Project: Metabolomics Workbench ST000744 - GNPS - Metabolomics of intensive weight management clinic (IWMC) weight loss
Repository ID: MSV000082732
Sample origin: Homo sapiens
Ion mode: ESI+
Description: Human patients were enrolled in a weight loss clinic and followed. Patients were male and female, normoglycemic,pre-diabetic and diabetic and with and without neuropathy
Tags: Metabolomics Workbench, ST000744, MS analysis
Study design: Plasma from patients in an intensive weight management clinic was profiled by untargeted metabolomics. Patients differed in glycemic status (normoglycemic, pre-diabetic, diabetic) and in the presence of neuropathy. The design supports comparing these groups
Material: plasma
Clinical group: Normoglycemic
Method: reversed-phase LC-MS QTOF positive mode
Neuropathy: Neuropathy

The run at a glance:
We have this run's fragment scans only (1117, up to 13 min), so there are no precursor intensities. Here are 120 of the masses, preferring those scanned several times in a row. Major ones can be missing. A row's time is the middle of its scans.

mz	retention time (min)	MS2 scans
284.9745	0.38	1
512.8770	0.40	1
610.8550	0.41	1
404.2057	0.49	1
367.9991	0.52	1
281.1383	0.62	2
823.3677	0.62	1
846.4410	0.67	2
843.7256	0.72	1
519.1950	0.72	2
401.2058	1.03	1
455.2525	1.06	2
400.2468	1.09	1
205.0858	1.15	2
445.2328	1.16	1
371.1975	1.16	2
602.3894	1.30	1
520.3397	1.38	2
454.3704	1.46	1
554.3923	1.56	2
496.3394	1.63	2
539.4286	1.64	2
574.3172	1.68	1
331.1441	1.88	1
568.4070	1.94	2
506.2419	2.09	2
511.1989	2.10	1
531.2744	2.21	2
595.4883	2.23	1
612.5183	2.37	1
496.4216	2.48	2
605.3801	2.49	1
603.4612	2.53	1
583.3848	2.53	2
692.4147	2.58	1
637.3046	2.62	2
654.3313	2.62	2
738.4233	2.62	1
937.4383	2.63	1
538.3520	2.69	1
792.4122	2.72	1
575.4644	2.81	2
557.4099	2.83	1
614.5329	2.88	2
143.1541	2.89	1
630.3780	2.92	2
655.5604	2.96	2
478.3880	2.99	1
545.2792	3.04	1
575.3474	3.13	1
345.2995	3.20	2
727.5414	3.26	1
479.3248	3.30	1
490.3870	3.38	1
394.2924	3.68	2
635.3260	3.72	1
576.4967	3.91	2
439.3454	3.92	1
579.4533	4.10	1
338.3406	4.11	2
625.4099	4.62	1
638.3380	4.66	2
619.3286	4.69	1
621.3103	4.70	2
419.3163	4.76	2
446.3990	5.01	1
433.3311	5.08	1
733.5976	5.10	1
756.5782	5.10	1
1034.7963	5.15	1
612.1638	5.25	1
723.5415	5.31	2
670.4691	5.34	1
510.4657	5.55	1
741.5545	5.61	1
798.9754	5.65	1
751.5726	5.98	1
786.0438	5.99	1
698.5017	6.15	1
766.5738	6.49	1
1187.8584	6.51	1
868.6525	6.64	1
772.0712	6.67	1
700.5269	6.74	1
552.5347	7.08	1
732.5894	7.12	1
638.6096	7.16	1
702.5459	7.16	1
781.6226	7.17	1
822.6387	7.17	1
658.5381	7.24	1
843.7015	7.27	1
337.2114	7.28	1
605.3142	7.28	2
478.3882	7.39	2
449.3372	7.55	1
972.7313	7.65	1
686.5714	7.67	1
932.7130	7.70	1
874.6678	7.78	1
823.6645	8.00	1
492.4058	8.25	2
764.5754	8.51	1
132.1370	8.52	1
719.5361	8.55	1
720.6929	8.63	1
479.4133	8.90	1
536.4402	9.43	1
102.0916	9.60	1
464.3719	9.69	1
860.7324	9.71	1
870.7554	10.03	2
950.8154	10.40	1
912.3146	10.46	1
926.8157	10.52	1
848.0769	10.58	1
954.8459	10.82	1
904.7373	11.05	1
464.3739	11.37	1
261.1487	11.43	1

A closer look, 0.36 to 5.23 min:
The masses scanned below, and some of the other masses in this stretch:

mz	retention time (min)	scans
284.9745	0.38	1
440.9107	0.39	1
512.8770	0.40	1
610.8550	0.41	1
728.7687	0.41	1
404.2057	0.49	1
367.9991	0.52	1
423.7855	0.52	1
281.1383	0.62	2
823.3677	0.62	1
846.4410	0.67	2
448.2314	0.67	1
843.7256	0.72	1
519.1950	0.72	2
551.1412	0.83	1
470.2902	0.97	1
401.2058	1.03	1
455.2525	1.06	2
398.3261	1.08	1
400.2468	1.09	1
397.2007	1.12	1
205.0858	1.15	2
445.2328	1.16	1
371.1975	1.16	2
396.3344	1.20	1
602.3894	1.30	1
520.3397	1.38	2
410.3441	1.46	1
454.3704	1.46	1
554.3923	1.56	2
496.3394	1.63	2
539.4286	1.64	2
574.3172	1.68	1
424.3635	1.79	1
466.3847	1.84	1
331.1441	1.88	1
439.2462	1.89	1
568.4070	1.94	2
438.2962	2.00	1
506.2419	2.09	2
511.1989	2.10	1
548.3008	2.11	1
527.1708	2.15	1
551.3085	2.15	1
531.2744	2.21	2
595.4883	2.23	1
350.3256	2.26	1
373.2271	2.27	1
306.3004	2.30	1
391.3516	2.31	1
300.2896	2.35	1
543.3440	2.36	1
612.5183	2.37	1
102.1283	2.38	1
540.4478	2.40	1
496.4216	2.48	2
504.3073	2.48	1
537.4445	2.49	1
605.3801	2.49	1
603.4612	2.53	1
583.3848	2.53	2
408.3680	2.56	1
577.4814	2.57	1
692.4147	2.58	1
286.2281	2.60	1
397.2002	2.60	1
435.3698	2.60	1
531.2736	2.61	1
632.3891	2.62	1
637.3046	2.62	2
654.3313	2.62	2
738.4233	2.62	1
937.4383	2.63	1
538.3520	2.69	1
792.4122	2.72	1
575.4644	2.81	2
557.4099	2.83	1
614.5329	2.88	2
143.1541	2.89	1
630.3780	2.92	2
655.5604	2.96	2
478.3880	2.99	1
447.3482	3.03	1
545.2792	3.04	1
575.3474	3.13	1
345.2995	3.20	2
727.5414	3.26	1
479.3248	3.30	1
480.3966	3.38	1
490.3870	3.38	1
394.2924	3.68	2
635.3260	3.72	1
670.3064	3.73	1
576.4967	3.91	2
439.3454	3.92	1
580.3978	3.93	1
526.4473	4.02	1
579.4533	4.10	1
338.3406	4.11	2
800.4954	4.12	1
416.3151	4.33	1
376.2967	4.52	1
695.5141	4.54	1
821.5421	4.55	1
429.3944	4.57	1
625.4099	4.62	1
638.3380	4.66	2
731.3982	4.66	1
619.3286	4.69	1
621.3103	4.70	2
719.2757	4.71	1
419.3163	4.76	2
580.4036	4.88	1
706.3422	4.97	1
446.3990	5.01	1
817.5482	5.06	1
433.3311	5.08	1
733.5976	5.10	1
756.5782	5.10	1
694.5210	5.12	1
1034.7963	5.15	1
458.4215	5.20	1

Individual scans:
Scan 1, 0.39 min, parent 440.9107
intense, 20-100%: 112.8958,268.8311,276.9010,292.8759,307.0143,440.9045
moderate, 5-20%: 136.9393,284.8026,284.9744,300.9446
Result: Reads as inorganic or metal-containing ion.

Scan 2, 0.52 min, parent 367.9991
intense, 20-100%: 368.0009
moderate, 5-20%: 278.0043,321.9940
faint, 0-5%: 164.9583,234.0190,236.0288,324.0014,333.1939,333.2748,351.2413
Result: Neutral losses: CH2O2 to 321.9940. Formula candidates: C15H11ClNO6S+ 0.29.

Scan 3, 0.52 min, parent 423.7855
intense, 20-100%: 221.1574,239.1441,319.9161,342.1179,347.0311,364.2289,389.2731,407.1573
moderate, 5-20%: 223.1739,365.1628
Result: No confident match or formula.

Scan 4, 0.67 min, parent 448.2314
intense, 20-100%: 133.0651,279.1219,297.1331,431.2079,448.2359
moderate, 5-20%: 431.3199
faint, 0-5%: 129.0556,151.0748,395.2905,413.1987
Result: Ion C24H34NO7+, likely [M+NH4]+ of C24H30O7; structure open.
Assigned peaks: m/z 448.2359 precursor | m/z 431.2079 C24H31O7+ (NH3 lost) | m/z 297.1331 C15H21O6+ | m/z 279.1219 C15H19O5+ | m/z 133.0651 C9H9O+

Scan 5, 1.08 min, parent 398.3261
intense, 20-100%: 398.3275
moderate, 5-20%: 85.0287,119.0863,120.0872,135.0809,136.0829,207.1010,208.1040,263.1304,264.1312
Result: Level 3: CAR 16:1 | C23H43NO4 | [M+H]+.
Assigned peaks: m/z 398.3275 precursor | m/z 207.1010 C12H15O3+ | m/z 135.0809 C9H11O+ | m/z 119.0863 C9H11+ | m/z 85.0287 C4H5O2+

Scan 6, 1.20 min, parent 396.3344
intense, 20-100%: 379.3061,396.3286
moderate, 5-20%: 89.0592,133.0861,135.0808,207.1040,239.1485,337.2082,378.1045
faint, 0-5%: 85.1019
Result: Ion C20H46NO6+, likely [M+NH4]+ of C20H42O6; structure open.
Candidates for C20H42O6 [M+NH4]+, with the chance of each: 2-[2-[2-[2-(2-decoxyethoxy)ethoxy]ethoxy]ethoxy]ethanol, CCCCCCCCCCOCCOCCOCCOCCOCCO, p=0.35 | CC(C)CCCCCCCOCCOCCOCCOCCOCCO, p=0.11 | CCCCCCC(C)CCOCCOCCOCCOCCOCCO, p=0.05 | CCCCC(C)CCCCOCCOCCOCCOCCOCCO, p=0.05 | CCCCCCCC(C)COCCOCCOCCOCCOCCO, p=0.05 | something else, p=0.39
Assigned peaks: m/z 396.3286 precursor | m/z 379.3061 C20H43O6+ (NH3 lost) | m/z 239.1485 C10H23O6+ | m/z 135.0808 C9H11O+ | m/z 133.0861 C6H13O3+ | m/z 89.0592 C4H9O2+ | m/z 85.1019 C6H13+

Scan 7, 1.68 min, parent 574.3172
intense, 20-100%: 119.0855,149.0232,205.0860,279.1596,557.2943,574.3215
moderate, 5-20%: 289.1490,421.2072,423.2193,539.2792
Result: Best formula C26H49NO11 as [M+Na]+; not identified further.
Assigned peaks: m/z 574.3215 precursor | m/z 557.2943 C26H46NaO11+ (NH3 lost) | m/z 421.2072 C19H33O10+ | m/z 279.1596 C16H23O4+ | m/z 205.0860 C12H13O3+ | m/z 149.0232 C8H5O3+ | m/z 119.0855 C9H11+

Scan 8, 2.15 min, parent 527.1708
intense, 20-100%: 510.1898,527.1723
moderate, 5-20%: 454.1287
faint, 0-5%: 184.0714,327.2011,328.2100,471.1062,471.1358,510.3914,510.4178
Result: Ion formula probably C23H38KO7P2+. Another ion of the same compound would help confirm this.

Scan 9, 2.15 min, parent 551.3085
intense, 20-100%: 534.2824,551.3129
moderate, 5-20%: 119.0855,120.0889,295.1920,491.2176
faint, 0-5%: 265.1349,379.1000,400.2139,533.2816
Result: Neutral losses: NH3 to 534.2824. Low-mass fragments fit 119.0855 C9H11+. Formula candidates: C28H47N4O3S2+ 0.21; C30H44N2NaO6+ 0.13.

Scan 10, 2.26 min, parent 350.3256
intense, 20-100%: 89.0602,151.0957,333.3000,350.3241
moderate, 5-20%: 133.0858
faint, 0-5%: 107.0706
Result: Tentatively 2-[2-(2-tridecoxyethoxy)ethoxy]ethanol, CCCCCCCCCCCCCOCCOCCOCCO or a related isomer (C19H40O4, [M+NH4]+). Likely class: Organooxygen compounds.
Assigned peaks: m/z 350.3241 precursor | m/z 333.3000 C19H41O4+ (NH3 lost) | m/z 151.0957 C6H15O4+

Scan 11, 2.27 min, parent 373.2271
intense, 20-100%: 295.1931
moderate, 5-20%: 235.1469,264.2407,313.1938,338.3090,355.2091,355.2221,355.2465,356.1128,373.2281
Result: Formula candidates: C25H29N2O+ 0.22.

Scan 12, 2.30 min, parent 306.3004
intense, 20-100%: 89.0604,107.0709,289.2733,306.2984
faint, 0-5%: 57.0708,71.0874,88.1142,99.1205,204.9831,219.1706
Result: Ion C17H40NO3+, likely [M+NH4]+ of C17H36O3; structure open. Likely class: Organooxygen compounds.
Candidates for C17H36O3 [M+NH4]+, with the chance of each: 2-(2-tridecoxyethoxy)ethanol, CCCCCCCCCCCCCOCCOCCO, p=0.44 | 2-[2-(11-methyldodecoxy)ethoxy]ethanol, CC(C)CCCCCCCCCCOCCOCCO, p=0.03 | something else, p=0.53
Assigned peaks: m/z 306.2984 precursor | m/z 289.2733 C17H37O3+ (NH3 lost) | m/z 107.0709 C4H11O3+

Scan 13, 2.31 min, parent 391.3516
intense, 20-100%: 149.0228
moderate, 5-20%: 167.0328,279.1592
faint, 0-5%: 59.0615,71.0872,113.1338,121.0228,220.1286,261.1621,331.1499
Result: Ion formula probably C21H47N2O4+. Another ion of the same compound would help confirm this.

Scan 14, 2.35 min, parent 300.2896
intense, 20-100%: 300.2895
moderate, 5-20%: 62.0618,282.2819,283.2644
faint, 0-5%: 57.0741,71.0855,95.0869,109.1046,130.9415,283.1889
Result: The ion is C18H38NO2+.
Assigned peaks: m/z 300.2895 precursor | m/z 283.2644 C18H35O2+ (NH3 lost) | m/z 71.0855 C5H11+

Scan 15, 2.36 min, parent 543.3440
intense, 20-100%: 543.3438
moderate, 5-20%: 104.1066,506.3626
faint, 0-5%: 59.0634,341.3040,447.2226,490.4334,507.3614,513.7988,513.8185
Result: Low-mass fragments fit 104.1066 C5H14NO+. Commonly read as 104.1066 (choline), though other structures fit.

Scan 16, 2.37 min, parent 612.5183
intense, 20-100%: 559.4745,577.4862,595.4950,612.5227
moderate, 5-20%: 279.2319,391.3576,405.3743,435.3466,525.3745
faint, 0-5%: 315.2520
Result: Ion C36H70NO6+, likely [M+NH4]+ of C36H66O6; structure open.
Assigned peaks: m/z 612.5227 precursor | m/z 595.4950 C36H67O6+ (NH3 lost) | m/z 559.4745 C36H63O4+ (2 H2O + NH3 lost) | m/z 405.3743 C27H49O2+ | m/z 391.3576 C26H47O2+ | m/z 315.2520 C18H35O4+ | m/z 279.2319 C18H31O2+

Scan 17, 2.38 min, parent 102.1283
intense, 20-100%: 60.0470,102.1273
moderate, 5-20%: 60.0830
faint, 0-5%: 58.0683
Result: Ion formula probably C6H16N+. Some main peaks are unassigned, so the spectrum may be mixed.

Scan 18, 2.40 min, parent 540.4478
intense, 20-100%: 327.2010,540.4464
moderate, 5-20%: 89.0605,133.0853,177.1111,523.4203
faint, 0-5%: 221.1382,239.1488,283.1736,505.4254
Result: Ion C28H62NO8+, likely [M+NH4]+ of C28H58O8; structure open.
Candidates for C28H58O8 [M+NH4]+, with the chance of each: CCCCCCCCCCCCCCOCCOCCOCCOCCOCCOCCOCCO, p=0.26 | CCCCCCCCCCCCC(C)OCCOCCOCCOCCOCCOCCOCCO (in silico), p=0.06 | something else, p=0.68
Assigned peaks: m/z 540.4464 precursor | m/z 523.4203 C28H59O8+ (NH3 lost) | m/z 327.2010 C14H31O8+ | m/z 283.1736 C12H27O7+

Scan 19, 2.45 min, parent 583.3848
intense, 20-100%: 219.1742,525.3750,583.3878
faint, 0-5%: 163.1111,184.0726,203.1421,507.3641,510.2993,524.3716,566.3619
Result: Ion formula probably C33H51N4O5+.
Candidates for C33H47N3O5 [M+NH4]+, with the chance of each: CC(C)(C)c1cc(Cn2c(=O)[nH]c(=O)n(Cc3cc(C(C)(C)C)c(O)c(C(C)(C)C)c3)c2=O)cc(C(C)(C)C)c1O, p=0.46 | something else, p=0.54
Assigned peaks: m/z 583.3878 precursor | m/z 219.1742 C15H23O+

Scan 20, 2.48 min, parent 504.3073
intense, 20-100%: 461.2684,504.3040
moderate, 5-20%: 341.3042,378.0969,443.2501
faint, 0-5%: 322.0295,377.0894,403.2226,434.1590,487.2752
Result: Ion formula probably C23H48NNaO7P+. This scan alone may not settle the call.

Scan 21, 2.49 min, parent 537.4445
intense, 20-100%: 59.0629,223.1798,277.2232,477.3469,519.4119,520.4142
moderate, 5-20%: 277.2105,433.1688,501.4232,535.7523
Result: Ion formula probably C28H61N2O7+. Another ion of the same compound would help confirm this.

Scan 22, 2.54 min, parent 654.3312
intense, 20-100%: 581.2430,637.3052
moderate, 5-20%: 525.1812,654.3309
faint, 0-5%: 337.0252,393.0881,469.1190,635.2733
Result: Tentatively CC(C)(C)c1ccc(OP2(=O)OCC3(CO2)COP(=O)(Oc2ccc(C(C)(C)C)cc2C(C)(C)C)OC3)c(C(C)(C)C)c1 (C33H50O8P2, [M+NH4]+).
Candidates for C33H50O8P2 [M+NH4]+, with the chance of each: CC(C)(C)c1ccc(OP2(=O)OCC3(CO2)COP(=O)(Oc2ccc(C(C)(C)C)cc2C(C)(C)C)OC3)c(C(C)(C)C)c1, p=0.63 | something else, p=0.37
Assigned peaks: m/z 654.3309 precursor | m/z 637.3052 C33H51O8P2+ (NH3 lost) | m/z 581.2430 C29H43O8P2+ (C4H11N lost) | m/z 525.1812 C25H35O8P2+

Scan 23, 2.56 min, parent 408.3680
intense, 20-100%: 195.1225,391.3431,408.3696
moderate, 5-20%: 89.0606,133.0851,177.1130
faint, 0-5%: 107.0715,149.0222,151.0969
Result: Tentatively 2-[2-[2-(2-tetradecoxyethoxy)ethoxy]ethoxy]ethanol, CCCCCCCCCCCCCCOCCOCCOCCOCCO or a related isomer (C22H46O5, [M+NH4]+). Likely class: Organooxygen compounds.
Assigned peaks: m/z 408.3696 precursor | m/z 391.3431 C22H47O5+ (NH3 lost) | m/z 195.1225 C8H19O5+

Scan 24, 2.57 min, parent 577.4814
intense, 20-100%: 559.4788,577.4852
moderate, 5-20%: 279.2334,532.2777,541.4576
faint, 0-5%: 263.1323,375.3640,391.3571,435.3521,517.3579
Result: Ion formula probably C36H65O5+. Another ion of the same compound would help confirm this.

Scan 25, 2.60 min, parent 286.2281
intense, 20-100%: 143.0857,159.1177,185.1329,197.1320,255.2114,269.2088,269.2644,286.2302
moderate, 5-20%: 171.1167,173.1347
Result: Low-mass fragments fit 171.1167 C13H15+, 143.0857 C11H11+.

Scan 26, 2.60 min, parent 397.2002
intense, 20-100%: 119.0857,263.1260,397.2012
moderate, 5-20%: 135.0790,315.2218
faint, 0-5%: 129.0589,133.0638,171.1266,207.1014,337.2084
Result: The ion is C24H29O5+.
Candidates for C24H30O6 [M+H-H2O]+, with the chance of each: Dimethyldibenzylidene sorbitol, Cc1ccc(C2OC3COC(c4ccc(C)c(C)c4)OC3C(C(O)CO)O2)cc1C, p=0.21 | Cc1ccc(C)c(C2OC3COC(c4cc(C)ccc4C)OC3C(C(O)CO)O2)c1, p=0.04 | something else, p=0.75
Assigned peaks: m/z 397.2012 precursor | m/z 263.1260 C15H19O4+ | m/z 207.1014 C12H15O3+ | m/z 133.0638 C9H9O+ | m/z 119.0857 C9H11+

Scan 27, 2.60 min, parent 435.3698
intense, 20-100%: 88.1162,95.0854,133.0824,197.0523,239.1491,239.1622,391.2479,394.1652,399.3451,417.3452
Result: Ion formula probably C24H51O6+. This scan alone may not settle the call.

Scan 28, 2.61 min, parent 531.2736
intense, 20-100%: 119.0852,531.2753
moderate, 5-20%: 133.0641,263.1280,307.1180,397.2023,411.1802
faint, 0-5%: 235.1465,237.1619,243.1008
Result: Ion formula probably C33H39O6+. Another ion of the same compound would help confirm this.
Assigned peaks: m/z 531.2753 precursor | m/z 411.1802 C24H27O6+ | m/z 397.2023 C24H29O5+ | m/z 307.1180 C16H19O6+ | m/z 263.1280 C15H19O4+ | m/z 243.1008 C15H15O3+ | m/z 235.1465 C18H19+ | m/z 133.0641 C9H9O+ | m/z 119.0852 C9H11+

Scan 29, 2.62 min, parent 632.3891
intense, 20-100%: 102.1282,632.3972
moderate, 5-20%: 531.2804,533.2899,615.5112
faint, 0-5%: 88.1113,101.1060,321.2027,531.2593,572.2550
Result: Low-mass fragments fit 102.1282 C6H16N+, 88.1113 C5H14N+.

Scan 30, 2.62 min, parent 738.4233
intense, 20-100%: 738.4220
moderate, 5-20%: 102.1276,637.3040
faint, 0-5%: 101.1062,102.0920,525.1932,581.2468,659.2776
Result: Low-mass fragments fit 102.1276 C6H16N+, 102.0920 C5H12NO+, 101.1062 C5H13N2+.

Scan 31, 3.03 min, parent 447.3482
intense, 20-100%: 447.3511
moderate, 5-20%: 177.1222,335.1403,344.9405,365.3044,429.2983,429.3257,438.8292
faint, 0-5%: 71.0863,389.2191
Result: Low-mass fragments fit 71.0863 C5H11+.

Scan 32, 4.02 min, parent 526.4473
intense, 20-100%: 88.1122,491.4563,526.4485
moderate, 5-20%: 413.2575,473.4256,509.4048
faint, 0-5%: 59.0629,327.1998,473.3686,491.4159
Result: Low-mass fragments fit 88.1122 C5H14N+.

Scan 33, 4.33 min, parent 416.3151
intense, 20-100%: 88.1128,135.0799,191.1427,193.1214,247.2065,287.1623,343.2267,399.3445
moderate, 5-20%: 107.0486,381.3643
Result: The ion is C26H42NO3+.
Assigned peaks: m/z 343.2267 C22H31O3+ (C4H11N lost) | m/z 287.1623 C18H23O3+ | m/z 247.2065 C17H27O+ | m/z 193.1214 C12H17O2+ | m/z 191.1427 C13H19O+ | m/z 135.0799 C9H11O+ | m/z 107.0486 C7H7O+

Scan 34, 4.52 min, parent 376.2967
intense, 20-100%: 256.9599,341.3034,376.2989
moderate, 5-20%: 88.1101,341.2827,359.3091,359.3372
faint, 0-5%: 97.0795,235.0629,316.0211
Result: The ion is C22H43KNO+. Another ion of the same compound would help confirm this.

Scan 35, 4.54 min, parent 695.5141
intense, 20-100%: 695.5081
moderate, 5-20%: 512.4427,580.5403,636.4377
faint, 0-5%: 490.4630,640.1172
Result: The ion is C37H73N2NaO6P+. Likely class: Sphingolipids.
Assigned peaks: m/z 695.5081 precursor | m/z 636.4377 C34H64NNaO6P+ (C3H9N lost)

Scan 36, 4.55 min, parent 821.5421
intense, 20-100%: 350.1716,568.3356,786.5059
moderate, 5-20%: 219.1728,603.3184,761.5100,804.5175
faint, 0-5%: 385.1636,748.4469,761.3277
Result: Neutral losses: NH3 to 804.5175, H2O + NH3 to 786.5059.

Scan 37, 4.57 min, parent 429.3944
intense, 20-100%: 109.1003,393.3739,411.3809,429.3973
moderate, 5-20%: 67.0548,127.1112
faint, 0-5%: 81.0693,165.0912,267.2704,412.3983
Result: Ion C26H53O4+, likely [M+H]+ of C26H52O4; structure open. Likely class: Fatty Acyls.
Assigned peaks: m/z 429.3973 precursor | m/z 411.3809 C26H51O3+ (H2O lost) | m/z 393.3739 C26H49O2+ (2 H2O lost) | m/z 127.1112 C8H15O+ | m/z 109.1003 C8H13+ | m/z 81.0693 C6H9+ | m/z 67.0548 C5H7+

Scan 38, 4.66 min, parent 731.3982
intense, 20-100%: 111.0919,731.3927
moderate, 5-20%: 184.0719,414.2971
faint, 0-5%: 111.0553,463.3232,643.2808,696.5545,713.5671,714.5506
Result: Low-mass fragments fit 111.0919 C6H11N2+, 111.0553 C5H7N2O+.

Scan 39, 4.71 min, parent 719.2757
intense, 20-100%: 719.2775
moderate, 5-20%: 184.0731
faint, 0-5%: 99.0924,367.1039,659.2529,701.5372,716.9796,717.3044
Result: Neutral losses: C2H4O2 to 659.2529. Low-mass fragments fit 99.0924 C5H11N2+.

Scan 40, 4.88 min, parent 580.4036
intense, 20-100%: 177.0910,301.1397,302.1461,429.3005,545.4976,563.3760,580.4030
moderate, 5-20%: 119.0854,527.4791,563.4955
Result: Neutral losses: NH3 to 563.3760. Low-mass fragments fit 119.0854 C9H11+.

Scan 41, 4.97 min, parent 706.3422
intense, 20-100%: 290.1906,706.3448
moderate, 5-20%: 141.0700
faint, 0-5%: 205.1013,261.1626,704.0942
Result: Low-mass fragments fit 141.0700 C11H9+. Formula candidates: C36H52NO13+ 0.15.

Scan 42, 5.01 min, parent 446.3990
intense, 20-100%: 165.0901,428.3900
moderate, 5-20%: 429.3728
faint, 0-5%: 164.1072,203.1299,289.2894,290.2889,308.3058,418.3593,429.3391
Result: Ion formula probably C29H52NO2+. Another ion of the same compound would help confirm this.
Assigned peaks: m/z 429.3728 C29H49O2+ (NH3 lost) | m/z 428.3900 C29H50NO+ (H2O lost) | m/z 165.0901 C10H13O2+ | m/z 164.1072 C10H14NO+

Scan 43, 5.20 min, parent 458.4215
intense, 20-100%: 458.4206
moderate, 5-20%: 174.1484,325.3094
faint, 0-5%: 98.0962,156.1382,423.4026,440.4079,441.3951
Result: Ion C27H56NO4+, likely [M+H]+ of C27H55NO4; structure open.
Candidates for C27H55NO4 [M+H]+, with the chance of each: CCCCCCCCCCCCCCCCCC(=O)OC(C)CN(CC(C)O)CC(C)O (in silico), p=0.10 | something else, p=0.90
Assigned peaks: m/z 458.4206 precursor | m/z 441.3951 C27H53O4+ (NH3 lost) | m/z 440.4079 C27H54NO3+ (H2O lost) | m/z 325.3094 C21H41O2+ | m/z 174.1484 C9H20NO2+ | m/z 156.1382 C9H18NO+ | m/z 98.0962 C6H12N+

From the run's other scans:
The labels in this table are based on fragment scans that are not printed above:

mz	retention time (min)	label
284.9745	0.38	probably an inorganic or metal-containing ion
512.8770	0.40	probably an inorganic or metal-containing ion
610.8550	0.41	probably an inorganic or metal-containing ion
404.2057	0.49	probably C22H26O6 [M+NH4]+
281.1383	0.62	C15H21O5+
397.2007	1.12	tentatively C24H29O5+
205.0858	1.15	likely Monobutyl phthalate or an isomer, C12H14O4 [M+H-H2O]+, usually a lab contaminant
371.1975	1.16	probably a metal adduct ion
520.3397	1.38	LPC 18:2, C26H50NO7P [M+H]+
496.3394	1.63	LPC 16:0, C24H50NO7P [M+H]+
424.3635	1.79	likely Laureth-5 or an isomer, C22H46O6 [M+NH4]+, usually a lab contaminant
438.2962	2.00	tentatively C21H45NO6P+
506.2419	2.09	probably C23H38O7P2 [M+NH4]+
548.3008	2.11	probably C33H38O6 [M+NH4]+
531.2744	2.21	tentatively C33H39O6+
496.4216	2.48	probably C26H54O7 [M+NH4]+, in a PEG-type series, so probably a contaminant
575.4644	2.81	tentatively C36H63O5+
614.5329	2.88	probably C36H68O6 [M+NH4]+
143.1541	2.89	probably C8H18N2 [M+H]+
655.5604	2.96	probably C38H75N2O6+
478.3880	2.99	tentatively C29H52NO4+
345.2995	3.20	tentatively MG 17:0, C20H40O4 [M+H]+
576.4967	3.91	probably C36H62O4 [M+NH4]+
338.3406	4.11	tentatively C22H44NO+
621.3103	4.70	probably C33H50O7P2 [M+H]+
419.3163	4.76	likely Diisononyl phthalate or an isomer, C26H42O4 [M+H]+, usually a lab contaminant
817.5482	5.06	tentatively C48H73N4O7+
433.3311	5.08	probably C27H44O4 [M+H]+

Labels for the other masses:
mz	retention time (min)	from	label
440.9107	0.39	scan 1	probably an inorganic or metal-containing ion
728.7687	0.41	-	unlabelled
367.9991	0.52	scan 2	unlabelled
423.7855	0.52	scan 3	unlabelled
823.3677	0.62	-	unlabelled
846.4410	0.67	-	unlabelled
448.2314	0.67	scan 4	probably C24H30O7 [M+NH4]+
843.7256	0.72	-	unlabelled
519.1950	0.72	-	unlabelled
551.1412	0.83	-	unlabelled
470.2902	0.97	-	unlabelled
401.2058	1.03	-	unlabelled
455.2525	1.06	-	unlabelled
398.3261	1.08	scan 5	CAR 16:1, C23H43NO4 [M+H]+
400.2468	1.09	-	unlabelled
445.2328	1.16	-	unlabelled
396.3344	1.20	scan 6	probably C20H42O6 [M+NH4]+
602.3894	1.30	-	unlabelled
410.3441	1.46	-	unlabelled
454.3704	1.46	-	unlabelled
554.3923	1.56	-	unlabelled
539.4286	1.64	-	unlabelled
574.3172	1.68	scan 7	probably C26H49NO11 [M+Na]+
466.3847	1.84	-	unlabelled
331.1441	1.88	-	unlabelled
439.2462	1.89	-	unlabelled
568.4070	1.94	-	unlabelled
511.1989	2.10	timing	probably [M+Na]+ of the molecule that gives 506.2419 (C23H38O7P2)
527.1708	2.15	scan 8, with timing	probably [M+K]+ of the molecule that gives 506.2419 (C23H38O7P2)
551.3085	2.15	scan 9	unlabelled
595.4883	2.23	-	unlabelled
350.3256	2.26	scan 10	tentatively 2-[2-(2-tridecoxyethoxy)ethoxy]ethanol or an isomer, C19H40O4 [M+NH4]+, usually a lab contaminant
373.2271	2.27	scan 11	unlabelled
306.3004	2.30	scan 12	probably C17H36O3 [M+NH4]+
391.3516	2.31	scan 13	tentatively C21H47N2O4+
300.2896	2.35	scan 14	C18H38NO2+
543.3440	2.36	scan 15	unlabelled
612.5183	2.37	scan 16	probably C36H66O6 [M+NH4]+
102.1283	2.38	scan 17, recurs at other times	tentatively C6H16N+ (the spectrum may be mixed) (perhaps background, or a peak's tail)
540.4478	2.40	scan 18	probably C28H58O8 [M+NH4]+, in a PEG-type series, so probably a contaminant
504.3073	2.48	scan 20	tentatively C23H48NNaO7P+
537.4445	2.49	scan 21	tentatively C28H61N2O7+
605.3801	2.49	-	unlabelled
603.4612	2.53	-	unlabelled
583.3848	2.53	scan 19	tentatively C33H51N4O5+
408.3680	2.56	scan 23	tentatively 2-[2-[2-(2-tetradecoxyethoxy)ethoxy]ethoxy]ethanol or an isomer, C22H46O5 [M+NH4]+, usually a lab contaminant
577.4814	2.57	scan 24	tentatively C36H65O5+
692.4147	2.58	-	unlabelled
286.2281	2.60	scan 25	unlabelled
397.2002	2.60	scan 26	C24H29O5+
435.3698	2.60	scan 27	tentatively C24H51O6+
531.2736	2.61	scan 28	tentatively C33H39O6+
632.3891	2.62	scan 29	unlabelled
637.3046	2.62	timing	probably [M+H]+ of the molecule that gives 654.3313 (C33H50O8P2), usually a lab contaminant
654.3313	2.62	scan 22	tentatively CC(C)(C)c1ccc(OP2(=O)OCC3(CO2)COP(=O)(Oc2ccc(C(C)(C)C)cc2C(C)(C)C)OC3)c(C(C)(C)C)c1, C33H50O8P2 [M+NH4]+, usually a lab contaminant
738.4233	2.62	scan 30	unlabelled
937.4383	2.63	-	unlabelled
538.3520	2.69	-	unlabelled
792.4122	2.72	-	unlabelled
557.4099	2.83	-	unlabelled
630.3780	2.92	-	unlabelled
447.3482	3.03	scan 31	unlabelled
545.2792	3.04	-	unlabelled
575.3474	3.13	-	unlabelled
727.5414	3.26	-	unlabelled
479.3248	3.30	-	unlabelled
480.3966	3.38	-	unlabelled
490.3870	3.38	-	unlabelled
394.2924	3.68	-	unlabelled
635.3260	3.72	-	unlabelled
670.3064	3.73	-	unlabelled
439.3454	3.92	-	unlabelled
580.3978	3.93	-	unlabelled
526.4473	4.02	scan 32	unlabelled
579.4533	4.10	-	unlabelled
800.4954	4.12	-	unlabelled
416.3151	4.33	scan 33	C26H42NO3+
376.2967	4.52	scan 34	probably C22H43KNO+
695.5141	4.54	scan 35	C37H73N2NaO6P+
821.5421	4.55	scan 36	unlabelled
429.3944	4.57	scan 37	probably C26H52O4 [M+H]+
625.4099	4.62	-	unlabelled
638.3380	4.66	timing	probably [M+NH4]+ of the molecule that gives 621.3103 (C33H50O7P2)
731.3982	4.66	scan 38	unlabelled
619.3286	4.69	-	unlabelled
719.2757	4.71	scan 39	unlabelled
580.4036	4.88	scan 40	unlabelled
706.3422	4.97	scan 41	unlabelled
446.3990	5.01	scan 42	tentatively C29H52NO2+
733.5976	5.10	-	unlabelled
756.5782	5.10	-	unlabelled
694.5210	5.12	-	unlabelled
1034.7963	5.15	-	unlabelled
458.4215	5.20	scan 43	probably C27H55NO4 [M+H]+

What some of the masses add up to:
- At 2.09 min, 3 masses probably come from one molecule, C23H38O7P2: 506.2419 [M+NH4]+, 511.1989 [M+Na]+ and 527.1708 [M+K]+.
- At 2.62 min, 2 masses probably come from one molecule, tentatively CC(C)(C)c1ccc(OP2(=O)OCC3(CO2)COP(=O)(Oc2ccc(C(C)(C)C)cc2C(C)(C)C)OC3)c(C(C)(C)C)c1 (C33H50O8P2), usually a lab contaminant: 654.3313 [M+NH4]+ and 637.3046 [M+H]+.
- At 4.70 min, 2 masses probably come from one molecule, C33H50O7P2: 621.3103 [M+H]+ and 638.3380 [M+NH4]+.